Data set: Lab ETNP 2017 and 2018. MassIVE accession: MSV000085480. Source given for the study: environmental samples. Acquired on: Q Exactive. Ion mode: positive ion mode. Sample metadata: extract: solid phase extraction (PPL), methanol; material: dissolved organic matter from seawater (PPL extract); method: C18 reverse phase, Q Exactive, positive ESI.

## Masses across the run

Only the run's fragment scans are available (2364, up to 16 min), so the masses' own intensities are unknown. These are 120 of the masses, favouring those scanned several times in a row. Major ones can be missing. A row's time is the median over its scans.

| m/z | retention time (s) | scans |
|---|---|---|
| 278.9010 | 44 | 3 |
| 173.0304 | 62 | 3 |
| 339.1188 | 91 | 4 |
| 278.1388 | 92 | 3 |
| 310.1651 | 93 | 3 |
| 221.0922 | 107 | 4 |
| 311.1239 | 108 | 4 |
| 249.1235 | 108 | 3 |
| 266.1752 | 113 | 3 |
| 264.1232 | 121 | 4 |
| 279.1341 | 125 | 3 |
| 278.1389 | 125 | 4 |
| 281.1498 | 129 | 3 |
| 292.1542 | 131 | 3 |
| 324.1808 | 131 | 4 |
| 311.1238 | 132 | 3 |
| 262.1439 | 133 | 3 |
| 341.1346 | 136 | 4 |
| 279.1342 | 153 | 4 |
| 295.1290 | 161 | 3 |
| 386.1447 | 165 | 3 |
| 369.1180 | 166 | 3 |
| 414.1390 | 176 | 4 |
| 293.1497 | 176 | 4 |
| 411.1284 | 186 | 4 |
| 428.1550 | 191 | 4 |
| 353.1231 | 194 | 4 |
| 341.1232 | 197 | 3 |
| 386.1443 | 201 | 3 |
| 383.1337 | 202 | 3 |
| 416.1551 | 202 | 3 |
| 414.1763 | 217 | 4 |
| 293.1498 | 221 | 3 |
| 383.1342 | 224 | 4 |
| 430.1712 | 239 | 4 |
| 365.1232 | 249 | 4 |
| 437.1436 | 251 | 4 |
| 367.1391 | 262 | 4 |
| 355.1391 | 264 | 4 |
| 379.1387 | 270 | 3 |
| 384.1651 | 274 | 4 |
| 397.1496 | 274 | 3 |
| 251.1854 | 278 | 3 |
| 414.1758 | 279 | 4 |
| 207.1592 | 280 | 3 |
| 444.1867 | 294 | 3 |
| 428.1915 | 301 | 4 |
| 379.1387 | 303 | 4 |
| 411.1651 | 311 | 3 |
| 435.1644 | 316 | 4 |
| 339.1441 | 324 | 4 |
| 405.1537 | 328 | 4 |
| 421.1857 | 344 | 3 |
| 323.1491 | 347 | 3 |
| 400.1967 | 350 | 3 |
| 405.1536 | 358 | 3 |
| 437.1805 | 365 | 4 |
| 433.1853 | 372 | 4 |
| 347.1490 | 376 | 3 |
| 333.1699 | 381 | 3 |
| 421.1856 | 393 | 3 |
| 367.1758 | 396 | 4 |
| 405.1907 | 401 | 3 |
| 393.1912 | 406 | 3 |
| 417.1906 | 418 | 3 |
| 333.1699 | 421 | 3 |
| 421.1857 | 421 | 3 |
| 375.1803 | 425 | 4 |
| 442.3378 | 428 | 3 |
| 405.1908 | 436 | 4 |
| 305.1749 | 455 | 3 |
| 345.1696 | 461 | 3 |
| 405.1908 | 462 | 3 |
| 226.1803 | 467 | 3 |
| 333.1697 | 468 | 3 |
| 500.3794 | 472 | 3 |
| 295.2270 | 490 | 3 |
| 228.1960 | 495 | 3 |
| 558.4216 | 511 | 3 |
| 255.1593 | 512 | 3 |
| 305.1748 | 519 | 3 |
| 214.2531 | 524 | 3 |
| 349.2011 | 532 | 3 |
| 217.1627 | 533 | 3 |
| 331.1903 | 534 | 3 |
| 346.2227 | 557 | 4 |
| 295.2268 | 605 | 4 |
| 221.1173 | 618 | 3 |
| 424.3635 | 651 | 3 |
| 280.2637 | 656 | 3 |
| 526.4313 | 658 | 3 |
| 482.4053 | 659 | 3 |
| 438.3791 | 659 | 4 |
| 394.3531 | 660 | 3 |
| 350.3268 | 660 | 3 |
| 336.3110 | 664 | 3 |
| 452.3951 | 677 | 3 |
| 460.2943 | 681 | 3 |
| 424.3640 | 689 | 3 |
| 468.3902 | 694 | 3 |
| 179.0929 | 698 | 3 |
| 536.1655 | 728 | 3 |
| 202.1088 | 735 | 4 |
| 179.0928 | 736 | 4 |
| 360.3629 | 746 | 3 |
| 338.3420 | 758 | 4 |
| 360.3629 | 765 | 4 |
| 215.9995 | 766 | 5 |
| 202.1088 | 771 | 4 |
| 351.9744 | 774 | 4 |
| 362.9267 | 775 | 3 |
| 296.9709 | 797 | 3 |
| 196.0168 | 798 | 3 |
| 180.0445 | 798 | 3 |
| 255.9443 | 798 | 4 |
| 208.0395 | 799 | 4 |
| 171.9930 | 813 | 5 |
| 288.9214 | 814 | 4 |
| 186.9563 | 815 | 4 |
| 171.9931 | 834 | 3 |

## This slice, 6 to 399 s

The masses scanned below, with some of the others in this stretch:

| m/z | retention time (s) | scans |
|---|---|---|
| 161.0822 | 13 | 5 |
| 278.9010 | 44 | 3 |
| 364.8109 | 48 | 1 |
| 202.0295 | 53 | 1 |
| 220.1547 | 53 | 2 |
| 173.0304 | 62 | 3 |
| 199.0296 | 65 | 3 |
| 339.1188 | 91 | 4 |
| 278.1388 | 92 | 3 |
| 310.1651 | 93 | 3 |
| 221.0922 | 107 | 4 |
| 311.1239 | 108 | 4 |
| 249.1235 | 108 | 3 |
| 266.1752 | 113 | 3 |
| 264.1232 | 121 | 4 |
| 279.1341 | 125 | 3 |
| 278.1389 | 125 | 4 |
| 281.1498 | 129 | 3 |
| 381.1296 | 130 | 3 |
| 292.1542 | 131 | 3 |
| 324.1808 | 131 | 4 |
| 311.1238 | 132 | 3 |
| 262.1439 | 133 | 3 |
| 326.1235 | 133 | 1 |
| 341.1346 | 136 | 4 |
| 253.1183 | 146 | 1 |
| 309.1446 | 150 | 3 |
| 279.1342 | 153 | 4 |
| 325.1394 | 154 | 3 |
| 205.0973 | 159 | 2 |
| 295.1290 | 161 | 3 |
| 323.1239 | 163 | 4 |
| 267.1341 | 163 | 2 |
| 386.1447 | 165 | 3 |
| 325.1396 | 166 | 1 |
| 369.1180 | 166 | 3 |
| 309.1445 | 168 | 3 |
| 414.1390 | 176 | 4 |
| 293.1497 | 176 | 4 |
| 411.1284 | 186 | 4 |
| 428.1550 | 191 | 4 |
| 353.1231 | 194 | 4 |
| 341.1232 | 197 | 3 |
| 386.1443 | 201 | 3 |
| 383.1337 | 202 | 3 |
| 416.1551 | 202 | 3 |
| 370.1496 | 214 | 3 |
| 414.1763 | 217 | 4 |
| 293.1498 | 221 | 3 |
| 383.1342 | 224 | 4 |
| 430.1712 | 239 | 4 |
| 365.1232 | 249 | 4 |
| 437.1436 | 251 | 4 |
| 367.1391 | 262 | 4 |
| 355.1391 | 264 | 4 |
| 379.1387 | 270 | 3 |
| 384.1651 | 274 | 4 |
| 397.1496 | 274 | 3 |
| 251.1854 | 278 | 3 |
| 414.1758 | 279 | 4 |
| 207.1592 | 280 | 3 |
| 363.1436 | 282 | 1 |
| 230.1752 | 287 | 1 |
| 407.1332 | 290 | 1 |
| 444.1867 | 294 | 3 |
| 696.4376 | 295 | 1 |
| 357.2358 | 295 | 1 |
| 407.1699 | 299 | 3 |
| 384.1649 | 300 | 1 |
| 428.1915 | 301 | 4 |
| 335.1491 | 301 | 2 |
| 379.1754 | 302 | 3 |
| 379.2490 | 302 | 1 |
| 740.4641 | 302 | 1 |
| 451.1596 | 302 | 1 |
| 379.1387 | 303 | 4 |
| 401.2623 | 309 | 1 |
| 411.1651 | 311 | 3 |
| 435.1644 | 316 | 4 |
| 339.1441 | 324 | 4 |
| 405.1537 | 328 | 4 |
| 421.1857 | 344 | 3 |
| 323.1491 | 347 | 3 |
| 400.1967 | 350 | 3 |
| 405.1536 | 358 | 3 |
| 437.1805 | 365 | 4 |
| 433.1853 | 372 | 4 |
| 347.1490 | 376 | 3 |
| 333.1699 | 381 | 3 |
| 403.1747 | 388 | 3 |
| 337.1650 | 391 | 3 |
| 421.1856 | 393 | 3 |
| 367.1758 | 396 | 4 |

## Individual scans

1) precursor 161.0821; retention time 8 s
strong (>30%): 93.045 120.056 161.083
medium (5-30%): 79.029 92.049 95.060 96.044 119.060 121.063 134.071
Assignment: The ion is C8H9N4+. (p = 1.00).
Peak formulas, by exact mass:
- 161.083: C8H9N4+ precursor
- 134.071: C7H8N3+
- 121.063: C6H7N3+•
- 120.056: C6H6N3+
- 119.060: C7H7N2+
- 95.060: C5H7N2+
- 93.045: C5H5N2+
- 92.049: C6H6N+
- 79.029: C4H3N2+

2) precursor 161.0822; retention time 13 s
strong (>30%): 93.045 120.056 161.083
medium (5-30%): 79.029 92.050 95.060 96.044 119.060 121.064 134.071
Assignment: The ion is C8H9N4+. (p = 1.00).
Peak formulas, by exact mass:
- 161.083: C8H9N4+ precursor
- 134.071: C7H8N3+
- 121.064: C6H7N3+•
- 120.056: C6H6N3+
- 119.060: C7H7N2+
- 95.060: C5H7N2+
- 93.045: C5H5N2+
- 92.050: C6H6N+
- 79.029: C4H3N2+

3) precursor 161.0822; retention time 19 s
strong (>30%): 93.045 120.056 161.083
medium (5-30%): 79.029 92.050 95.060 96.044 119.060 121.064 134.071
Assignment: The ion is C8H9N4+. (p = 1.00).
Peak formulas, by exact mass:
- 161.083: C8H9N4+ precursor
- 134.071: C7H8N3+
- 121.064: C6H7N3+•
- 120.056: C6H6N3+
- 119.060: C7H7N2+
- 95.060: C5H7N2+
- 93.045: C5H5N2+
- 92.050: C6H6N+
- 79.029: C4H3N2+

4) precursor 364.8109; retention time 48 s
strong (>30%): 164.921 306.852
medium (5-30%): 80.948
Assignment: Reads as inorganic or metal-containing ion. (p = 0.80)

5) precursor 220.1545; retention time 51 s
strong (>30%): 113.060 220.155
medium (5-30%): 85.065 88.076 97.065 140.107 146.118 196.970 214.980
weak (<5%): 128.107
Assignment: The ion is C10H22NO4+. (p = 0.91).
Peak formulas, by exact mass:
- 220.155: C10H22NO4+ precursor
- 146.118: C7H16NO2+
- 140.107: C8H14NO+
- 128.107: C7H14NO+
- 113.060: C6H9O2+
- 97.065: C6H9O+
- 88.076: C4H10NO+
- 85.065: C5H9O+

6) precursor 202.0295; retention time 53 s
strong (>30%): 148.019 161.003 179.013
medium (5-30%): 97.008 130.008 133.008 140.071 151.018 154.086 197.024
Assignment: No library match. No confident formula.

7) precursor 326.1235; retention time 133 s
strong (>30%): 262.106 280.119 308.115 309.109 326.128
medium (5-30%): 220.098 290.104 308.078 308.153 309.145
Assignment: The ion is C15H20NO7+.

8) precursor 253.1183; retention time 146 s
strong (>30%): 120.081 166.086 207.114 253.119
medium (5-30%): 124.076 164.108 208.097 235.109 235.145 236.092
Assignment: The ion is C12H17N2O4+. (p = 1.00). Class: Carboxylic acids and derivatives.
Peak formulas, by exact mass:
- 253.119: C12H17N2O4+ precursor
- 236.092: C12H14NO4+
- 235.109: C12H15N2O3+
- 208.097: C11H14NO3+
- 166.086: C9H12NO2+
- 164.108: C10H14NO+
- 124.076: C7H10NO+
- 120.081: C8H10N+

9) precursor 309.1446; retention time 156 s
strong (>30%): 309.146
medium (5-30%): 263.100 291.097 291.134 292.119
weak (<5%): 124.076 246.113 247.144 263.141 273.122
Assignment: The ion is C15H21N2O5+. (p = 0.99).
Peak formulas, by exact mass:
- 309.146: C15H21N2O5+ precursor
- 291.134: C15H19N2O4+
- 247.144: C14H19N2O2+
- 246.113: C14H16NO3+
- 124.076: C7H10NO+

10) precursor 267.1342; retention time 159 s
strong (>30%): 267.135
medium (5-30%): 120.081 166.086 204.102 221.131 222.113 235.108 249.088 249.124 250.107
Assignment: Best ion formula, uncertain: C13H19N2O4+. (p = 0.88).
Peak formulas, by exact mass:
- 267.135: C13H19N2O4+ precursor
- 250.107: C13H16NO4+
- 249.124: C13H17N2O3+
- 235.108: C12H15N2O3+
- 222.113: C12H16NO3+
- 204.102: C12H14NO2+
- 166.086: C9H12NO2+
- 120.081: C8H10N+

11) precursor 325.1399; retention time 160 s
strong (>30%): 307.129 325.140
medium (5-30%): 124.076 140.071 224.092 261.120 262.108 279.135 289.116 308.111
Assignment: The ion is C15H21N2O6+. (p = 0.99).
Peak formulas, by exact mass:
- 325.140: C15H21N2O6+ precursor
- 307.129: C15H19N2O5+
- 279.135: C14H19N2O4+
- 262.108: C14H16NO4+
- 224.092: C11H14NO4+
- 140.071: C7H10NO2+
- 124.076: C7H10NO+

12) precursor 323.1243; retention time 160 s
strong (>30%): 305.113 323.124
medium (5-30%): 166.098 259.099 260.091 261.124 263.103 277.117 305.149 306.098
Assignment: The ion is C15H19N2O6+. (p = 0.99).
Peak formulas, by exact mass:
- 323.124: C15H19N2O6+ precursor
- 306.098: C15H16NO6+
- 305.113: C15H17N2O5+
- 263.103: C13H15N2O4+
- 261.124: C14H17N2O3+
- 260.091: C14H14NO4+

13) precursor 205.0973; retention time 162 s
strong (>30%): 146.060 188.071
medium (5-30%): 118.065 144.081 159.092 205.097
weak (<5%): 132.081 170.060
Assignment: Level 2: Tryptophan | C11H12N2O2 | [M+H]+ | NC(Cc1c[nH]c2ccccc12)C(=O)O The isomer O=C(O)CNCc1c[nH]c2ccccc12 fits about as well.
Peak formulas, by exact mass:
- 205.097: C11H13N2O2+ precursor
- 188.071: C11H10NO2+
- 170.060: C11H8NO+
- 159.092: C10H11N2+
- 146.060: C9H8NO+
- 144.081: C10H10N+
- 132.081: C9H10N+
- 118.065: C8H8N+

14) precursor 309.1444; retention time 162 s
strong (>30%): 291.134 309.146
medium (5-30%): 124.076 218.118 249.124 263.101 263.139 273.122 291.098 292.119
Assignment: The ion is C15H21N2O5+. (p = 0.99).
Peak formulas, by exact mass:
- 309.146: C15H21N2O5+ precursor
- 292.119: C15H18NO5+
- 291.134: C15H19N2O4+
- 263.139: C14H19N2O3+
- 249.124: C13H17N2O3+
- 218.118: C13H16NO2+
- 124.076: C7H10NO+

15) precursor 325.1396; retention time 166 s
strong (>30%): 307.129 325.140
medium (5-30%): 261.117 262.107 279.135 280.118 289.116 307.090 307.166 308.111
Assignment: The ion is C15H21N2O6+. (p = 0.99).
Peak formulas, by exact mass:
- 325.140: C15H21N2O6+ precursor
- 307.129: C15H19N2O5+
- 280.118: C14H18NO5+
- 279.135: C14H19N2O4+
- 262.107: C14H16NO4+

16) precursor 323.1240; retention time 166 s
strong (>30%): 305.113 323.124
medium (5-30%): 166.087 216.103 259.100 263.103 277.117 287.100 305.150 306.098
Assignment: The ion is C15H19N2O6+. (p = 0.99).
Peak formulas, by exact mass:
- 323.124: C15H19N2O6+ precursor
- 306.098: C15H16NO6+
- 305.113: C15H17N2O5+
- 263.103: C13H15N2O4+
- 216.103: C13H14NO2+
- 166.087: C9H12NO2+

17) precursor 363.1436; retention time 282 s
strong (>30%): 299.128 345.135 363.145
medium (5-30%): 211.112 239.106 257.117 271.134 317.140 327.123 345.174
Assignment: Ion C19H23O7+, likely [M+H]+ of C19H22O7; structure open. (p = 0.88).
Peak formulas, by exact mass:
- 363.145: C19H23O7+ precursor
- 327.123: C19H19O5+
- 299.128: C18H19O4+
- 271.134: C17H19O3+
- 257.117: C16H17O3+
- 239.106: C16H15O2+
- 211.112: C15H15O+

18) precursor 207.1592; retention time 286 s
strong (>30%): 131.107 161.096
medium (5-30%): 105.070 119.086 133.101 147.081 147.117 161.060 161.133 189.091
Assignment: Ion C10H23O4+, likely [M+H]+ of C10H22O4; structure open.

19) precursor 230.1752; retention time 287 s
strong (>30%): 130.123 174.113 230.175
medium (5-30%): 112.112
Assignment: [M+H]+ of C12H23NO3, probably Icaridin, CCC(C)OC(=O)N1CCCCC1CCO. (p = 0.81).
Peak formulas, by exact mass:
- 230.175: C12H24NO3+ precursor
- 174.113: C8H16NO3+ (*OC(=O)N1CCCCC1CCO)
- 130.123: C7H16NO+ (*N1CCCCC1CCO)
- 112.112: C7H14N+
Candidates for C12H23NO3 [M+H]+, with the chance of each:
- Icaridin, CCC(C)OC(=O)N1CCCCC1CCO 81%
- something else 19%

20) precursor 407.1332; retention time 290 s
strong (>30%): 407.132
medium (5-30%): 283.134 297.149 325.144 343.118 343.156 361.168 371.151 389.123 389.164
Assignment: Best ion formula, uncertain: C20H23O9+. This ion alone may not settle the call. (p = 0.69).
Peak formulas, by exact mass:
- 407.132: C20H23O9+ precursor
- 389.123: C20H21O8+
- 343.118: C19H19O6+
- 283.134: C18H19O3+

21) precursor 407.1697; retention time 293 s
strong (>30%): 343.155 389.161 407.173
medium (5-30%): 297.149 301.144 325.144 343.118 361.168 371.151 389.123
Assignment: Ion C21H27O8+, likely [M+H]+ of C21H26O8; structure open. (p = 0.75).
Peak formulas, by exact mass:
- 407.173: C21H27O8+ precursor
- 343.155: C20H23O5+
- 343.118: C19H19O6+
- 325.144: C20H21O4+
- 301.144: C18H21O4+
- 297.149: C19H21O3+

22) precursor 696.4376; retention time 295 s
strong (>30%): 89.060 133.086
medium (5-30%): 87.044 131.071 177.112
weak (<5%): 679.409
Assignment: [M+NH4]+ of C30H62O16, probably HO-PEG15-OH, OCCOCCOCCOCCOCCOCCOCCOCCOCCOCCOCCOCCOCCOCCOCCO. (p = 0.89).
Peak formulas, by exact mass:
- 177.112: C8H17O4+ (*CCOCCOCCOCCO)
- 133.086: C6H13O3+ (*CCOCCOCCO)
- 131.071: C6H11O3+
- 89.060: C4H9O2+ (*CCOCCO)
- 87.044: C4H7O2+
Candidates for C30H62O16 [M+NH4]+, with the chance of each:
- HO-PEG15-OH, OCCOCCOCCOCCOCCOCCOCCOCCOCCOCCOCCOCCOCCOCCOCCO 89%
- something else 11%

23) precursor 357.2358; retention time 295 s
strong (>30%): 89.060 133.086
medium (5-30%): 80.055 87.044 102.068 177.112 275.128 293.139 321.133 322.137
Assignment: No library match. No confident formula. By mass alone: 133.086 C6H13O3+, 89.060 C4H9O2+, 87.044 C4H7O2+. Often a marker: 133.086 (polyethylene glycol unit), 89.060 (polyethylene glycol unit); isomers are possible.

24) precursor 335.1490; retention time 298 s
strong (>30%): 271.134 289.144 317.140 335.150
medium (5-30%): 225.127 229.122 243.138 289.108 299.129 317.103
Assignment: Ion C18H23O6+, likely [M+H]+ of C18H22O6; structure open. (p = 0.73).
Peak formulas, by exact mass:
- 335.150: C18H23O6+ precursor
- 299.129: C18H19O4+
- 289.144: C17H21O4+
- 289.108: C16H17O5+
- 271.134: C17H19O3+
- 243.138: C16H19O2+
- 229.122: C15H17O2+
- 225.127: C16H17O+

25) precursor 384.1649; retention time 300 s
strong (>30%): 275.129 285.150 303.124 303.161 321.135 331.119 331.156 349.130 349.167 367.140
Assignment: Ion C18H26NO8+, likely [M+NH4]+ of C18H22O8; structure open.

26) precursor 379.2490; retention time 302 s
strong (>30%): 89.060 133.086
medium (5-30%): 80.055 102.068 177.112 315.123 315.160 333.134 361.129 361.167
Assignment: Best ion formula, uncertain: C22H35O5+. (p = 0.76)

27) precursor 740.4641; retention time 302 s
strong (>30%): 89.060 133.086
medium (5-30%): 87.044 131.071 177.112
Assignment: [M+NH4]+ of C32H66O17, probably HO-PEG16-OH, OCCOCCOCCOCCOCCOCCOCCOCCOCCOCCOCCOCCOCCOCCOCCOCCO. (p = 0.83). Class: Organooxygen compounds.
Peak formulas, by exact mass:
- 177.112: C8H17O4+ (*CCOCCOCCOCCO)
- 133.086: C6H13O3+ (*CCOCCOCCO)
- 131.071: C6H11O3+
- 89.060: C4H9O2+ (*CCOCCO)
- 87.044: C4H7O2+
Candidates for C32H66O17 [M+NH4]+, with the chance of each:
- HO-PEG16-OH, OCCOCCOCCOCCOCCOCCOCCOCCOCCOCCOCCOCCOCCOCCOCCOCCO 83%
- something else 17%

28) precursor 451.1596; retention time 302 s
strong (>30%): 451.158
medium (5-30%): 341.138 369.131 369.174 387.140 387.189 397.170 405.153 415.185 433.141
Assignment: Ion C22H27O10+, likely [M+H]+ of C22H26O10; structure open. This scan alone may not settle the call. (p = 0.73).
Peak formulas, by exact mass:
- 451.158: C22H27O10+ precursor
- 341.138: C20H21O5+

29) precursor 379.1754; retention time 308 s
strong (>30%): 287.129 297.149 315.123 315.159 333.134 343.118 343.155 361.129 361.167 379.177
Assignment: Ion C20H27O7+, likely [M+H]+ of C20H26O7; structure open. (p = 0.93).
Peak formulas, by exact mass:
- 379.177: C20H27O7+ precursor
- 343.155: C20H23O5+
- 333.134: C18H21O6+
- 315.159: C19H23O4+
- 315.123: C18H19O5+
- 297.149: C19H21O3+
- 287.129: C17H19O4+

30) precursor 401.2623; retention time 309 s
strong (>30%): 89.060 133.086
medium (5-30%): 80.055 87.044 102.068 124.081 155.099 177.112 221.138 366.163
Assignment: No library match. No confident formula. By mass alone: 133.086 C6H13O3+, 89.060 C4H9O2+, 87.044 C4H7O2+. Often a marker: 133.086 (polyethylene glycol unit), 89.060 (polyethylene glycol unit); isomers are possible.

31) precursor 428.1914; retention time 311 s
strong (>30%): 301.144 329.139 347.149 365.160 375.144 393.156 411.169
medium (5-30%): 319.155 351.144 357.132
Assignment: Ion C20H30NO9+, likely [M+NH4]+ of C20H26O9; structure open. (p = 0.97).
Peak formulas, by exact mass:
- 375.144: C20H23O7+
- 365.160: C19H25O7+
- 351.144: C18H23O7+
- 347.149: C19H23O6+
- 329.139: C19H21O5+
- 319.155: C18H23O5+
- 301.144: C18H21O4+

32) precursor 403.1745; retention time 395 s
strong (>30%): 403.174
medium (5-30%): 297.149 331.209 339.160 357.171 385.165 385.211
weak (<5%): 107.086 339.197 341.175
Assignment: The ion is C22H27O7+. This scan alone may not settle the call. (p = 0.96).
Peak formulas, by exact mass:
- 403.174: C22H27O7+ precursor
- 385.165: C22H25O6+
- 357.171: C21H25O5+
- 341.175: C21H25O4+
- 339.160: C21H23O4+
- 297.149: C19H21O3+
- 107.086: C8H11+

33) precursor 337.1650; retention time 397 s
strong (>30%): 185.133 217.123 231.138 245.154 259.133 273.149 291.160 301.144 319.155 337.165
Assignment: Ion C18H25O6+, likely [M+H]+ of C18H24O6; structure open. (p = 0.98).
Peak formulas, by exact mass:
- 337.165: C18H25O6+ precursor
- 319.155: C18H23O5+
- 301.144: C18H21O4+
- 291.160: C17H23O4+
- 273.149: C17H21O3+
- 259.133: C16H19O3+
- 245.154: C16H21O2+
- 231.138: C15H19O2+
- 217.123: C14H17O2+
- 185.133: C14H17+

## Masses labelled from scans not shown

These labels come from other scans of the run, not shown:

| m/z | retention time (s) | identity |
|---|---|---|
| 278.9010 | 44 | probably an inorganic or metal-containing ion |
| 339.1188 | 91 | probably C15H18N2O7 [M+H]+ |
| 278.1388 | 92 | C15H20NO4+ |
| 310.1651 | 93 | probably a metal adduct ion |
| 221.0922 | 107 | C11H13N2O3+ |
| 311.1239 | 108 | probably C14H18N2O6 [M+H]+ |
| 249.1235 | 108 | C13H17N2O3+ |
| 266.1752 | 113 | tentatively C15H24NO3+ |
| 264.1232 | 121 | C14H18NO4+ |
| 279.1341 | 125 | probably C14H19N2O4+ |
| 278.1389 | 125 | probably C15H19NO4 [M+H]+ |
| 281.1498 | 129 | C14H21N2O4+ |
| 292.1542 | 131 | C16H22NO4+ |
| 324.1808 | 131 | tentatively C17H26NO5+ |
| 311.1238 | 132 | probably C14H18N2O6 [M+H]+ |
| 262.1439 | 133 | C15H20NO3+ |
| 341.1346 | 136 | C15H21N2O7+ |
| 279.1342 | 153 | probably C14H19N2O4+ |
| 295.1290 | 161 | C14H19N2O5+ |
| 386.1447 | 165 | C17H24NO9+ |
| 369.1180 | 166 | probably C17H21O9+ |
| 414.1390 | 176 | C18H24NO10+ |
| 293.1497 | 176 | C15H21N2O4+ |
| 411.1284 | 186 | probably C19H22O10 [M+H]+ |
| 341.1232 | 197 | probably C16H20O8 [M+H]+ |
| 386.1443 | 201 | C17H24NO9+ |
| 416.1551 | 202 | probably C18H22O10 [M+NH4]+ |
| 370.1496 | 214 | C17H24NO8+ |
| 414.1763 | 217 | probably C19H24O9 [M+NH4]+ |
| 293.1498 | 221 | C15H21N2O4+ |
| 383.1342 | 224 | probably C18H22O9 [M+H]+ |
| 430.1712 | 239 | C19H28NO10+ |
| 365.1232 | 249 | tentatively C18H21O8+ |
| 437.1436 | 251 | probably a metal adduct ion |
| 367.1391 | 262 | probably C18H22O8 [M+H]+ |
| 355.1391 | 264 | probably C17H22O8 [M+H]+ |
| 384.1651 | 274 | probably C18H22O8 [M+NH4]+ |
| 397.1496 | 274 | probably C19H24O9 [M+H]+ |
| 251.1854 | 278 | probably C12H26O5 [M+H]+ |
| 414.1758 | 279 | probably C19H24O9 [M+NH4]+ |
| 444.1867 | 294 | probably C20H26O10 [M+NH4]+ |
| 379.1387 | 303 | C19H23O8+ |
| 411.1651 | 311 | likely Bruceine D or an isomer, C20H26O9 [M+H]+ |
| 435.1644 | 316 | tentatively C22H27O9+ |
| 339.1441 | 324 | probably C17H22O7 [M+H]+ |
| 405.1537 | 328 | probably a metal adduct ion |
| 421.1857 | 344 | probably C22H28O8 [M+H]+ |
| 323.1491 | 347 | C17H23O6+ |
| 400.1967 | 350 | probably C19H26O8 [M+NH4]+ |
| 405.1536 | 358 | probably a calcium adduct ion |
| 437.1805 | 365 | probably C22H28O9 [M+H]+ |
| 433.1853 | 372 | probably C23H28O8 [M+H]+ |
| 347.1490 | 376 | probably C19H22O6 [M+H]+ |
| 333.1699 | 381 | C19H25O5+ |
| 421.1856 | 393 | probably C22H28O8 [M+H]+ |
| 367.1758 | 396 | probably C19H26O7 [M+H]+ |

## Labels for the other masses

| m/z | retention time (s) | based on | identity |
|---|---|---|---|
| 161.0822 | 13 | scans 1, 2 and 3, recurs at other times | C8H9N4+ (perhaps background, or a peak's tail) |
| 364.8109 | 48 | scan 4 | probably an inorganic or metal-containing ion |
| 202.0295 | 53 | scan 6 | no label |
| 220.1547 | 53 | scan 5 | C10H22NO4+ |
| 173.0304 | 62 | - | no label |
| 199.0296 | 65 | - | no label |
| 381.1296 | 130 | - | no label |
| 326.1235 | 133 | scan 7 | probably C15H20NO7+ |
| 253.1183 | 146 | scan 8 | C12H17N2O4+ |
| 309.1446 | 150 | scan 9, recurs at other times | C15H21N2O5+ (perhaps background, or a peak's tail) |
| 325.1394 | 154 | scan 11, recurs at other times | C15H21N2O6+ (perhaps background, or a peak's tail) |
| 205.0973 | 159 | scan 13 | putatively Tryptophan or an isomer, C11H12N2O2 [M+H]+ |
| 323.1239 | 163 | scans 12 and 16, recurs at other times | C15H19N2O6+ (perhaps background, or a peak's tail) |
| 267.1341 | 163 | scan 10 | tentatively C13H19N2O4+ |
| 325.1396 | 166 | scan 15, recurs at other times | C15H21N2O6+ (perhaps background, or a peak's tail) |
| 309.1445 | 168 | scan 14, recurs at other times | C15H21N2O5+ (perhaps background, or a peak's tail) |
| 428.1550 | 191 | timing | probably [M+NH4]+ of the molecule that gives 411.1284 (C19H22O10) |
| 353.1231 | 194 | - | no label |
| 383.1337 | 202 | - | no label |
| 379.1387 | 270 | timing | probably [M+H-H2O]+ of the molecule that gives 397.1496 (C19H24O9) |
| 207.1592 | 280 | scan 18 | probably C10H22O4 [M+H]+ |
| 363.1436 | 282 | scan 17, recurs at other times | probably C19H22O7 [M+H]+ (perhaps background, or a peak's tail) |
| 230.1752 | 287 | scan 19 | likely Icaridin, C12H23NO3 [M+H]+ |
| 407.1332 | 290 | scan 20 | tentatively C20H23O9+ |
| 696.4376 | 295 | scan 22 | likely HO-PEG15-OH, C30H62O16 [M+NH4]+, usually a lab contaminant |
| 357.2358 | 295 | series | likely a PEG-type polymer or detergent, in a series with steps of C2H4O |
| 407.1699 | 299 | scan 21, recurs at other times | probably C21H26O8 [M+H]+ (perhaps background, or a peak's tail) |
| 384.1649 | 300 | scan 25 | probably C18H22O8 [M+NH4]+ |
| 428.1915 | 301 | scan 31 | probably C20H26O9 [M+NH4]+ |
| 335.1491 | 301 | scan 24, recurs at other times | probably C18H22O6 [M+H]+ (perhaps background, or a peak's tail) |
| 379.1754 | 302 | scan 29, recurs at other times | probably C20H26O7 [M+H]+ (perhaps background, or a peak's tail) |
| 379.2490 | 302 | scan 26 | tentatively C22H35O5+, in a PEG-type series, so probably a contaminant |
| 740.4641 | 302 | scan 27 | likely HO-PEG16-OH, C32H66O17 [M+NH4]+, usually a lab contaminant |
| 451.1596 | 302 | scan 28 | probably C22H26O10 [M+H]+ |
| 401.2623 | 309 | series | likely a PEG-type polymer or detergent, in a series with steps of C2H4O |
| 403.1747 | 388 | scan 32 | probably C22H27O7+ |
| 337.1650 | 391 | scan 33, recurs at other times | probably C18H24O6 [M+H]+ (perhaps background, or a peak's tail) |

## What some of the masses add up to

- At 186 s, 2 masses probably come from one molecule, C19H22O10: 411.1284 [M+H]+ and 428.1550 [M+NH4]+.
- At 274 s, 2 masses probably come from one molecule, C19H24O9: 397.1496 [M+H]+ and 379.1387 [M+H-H2O]+.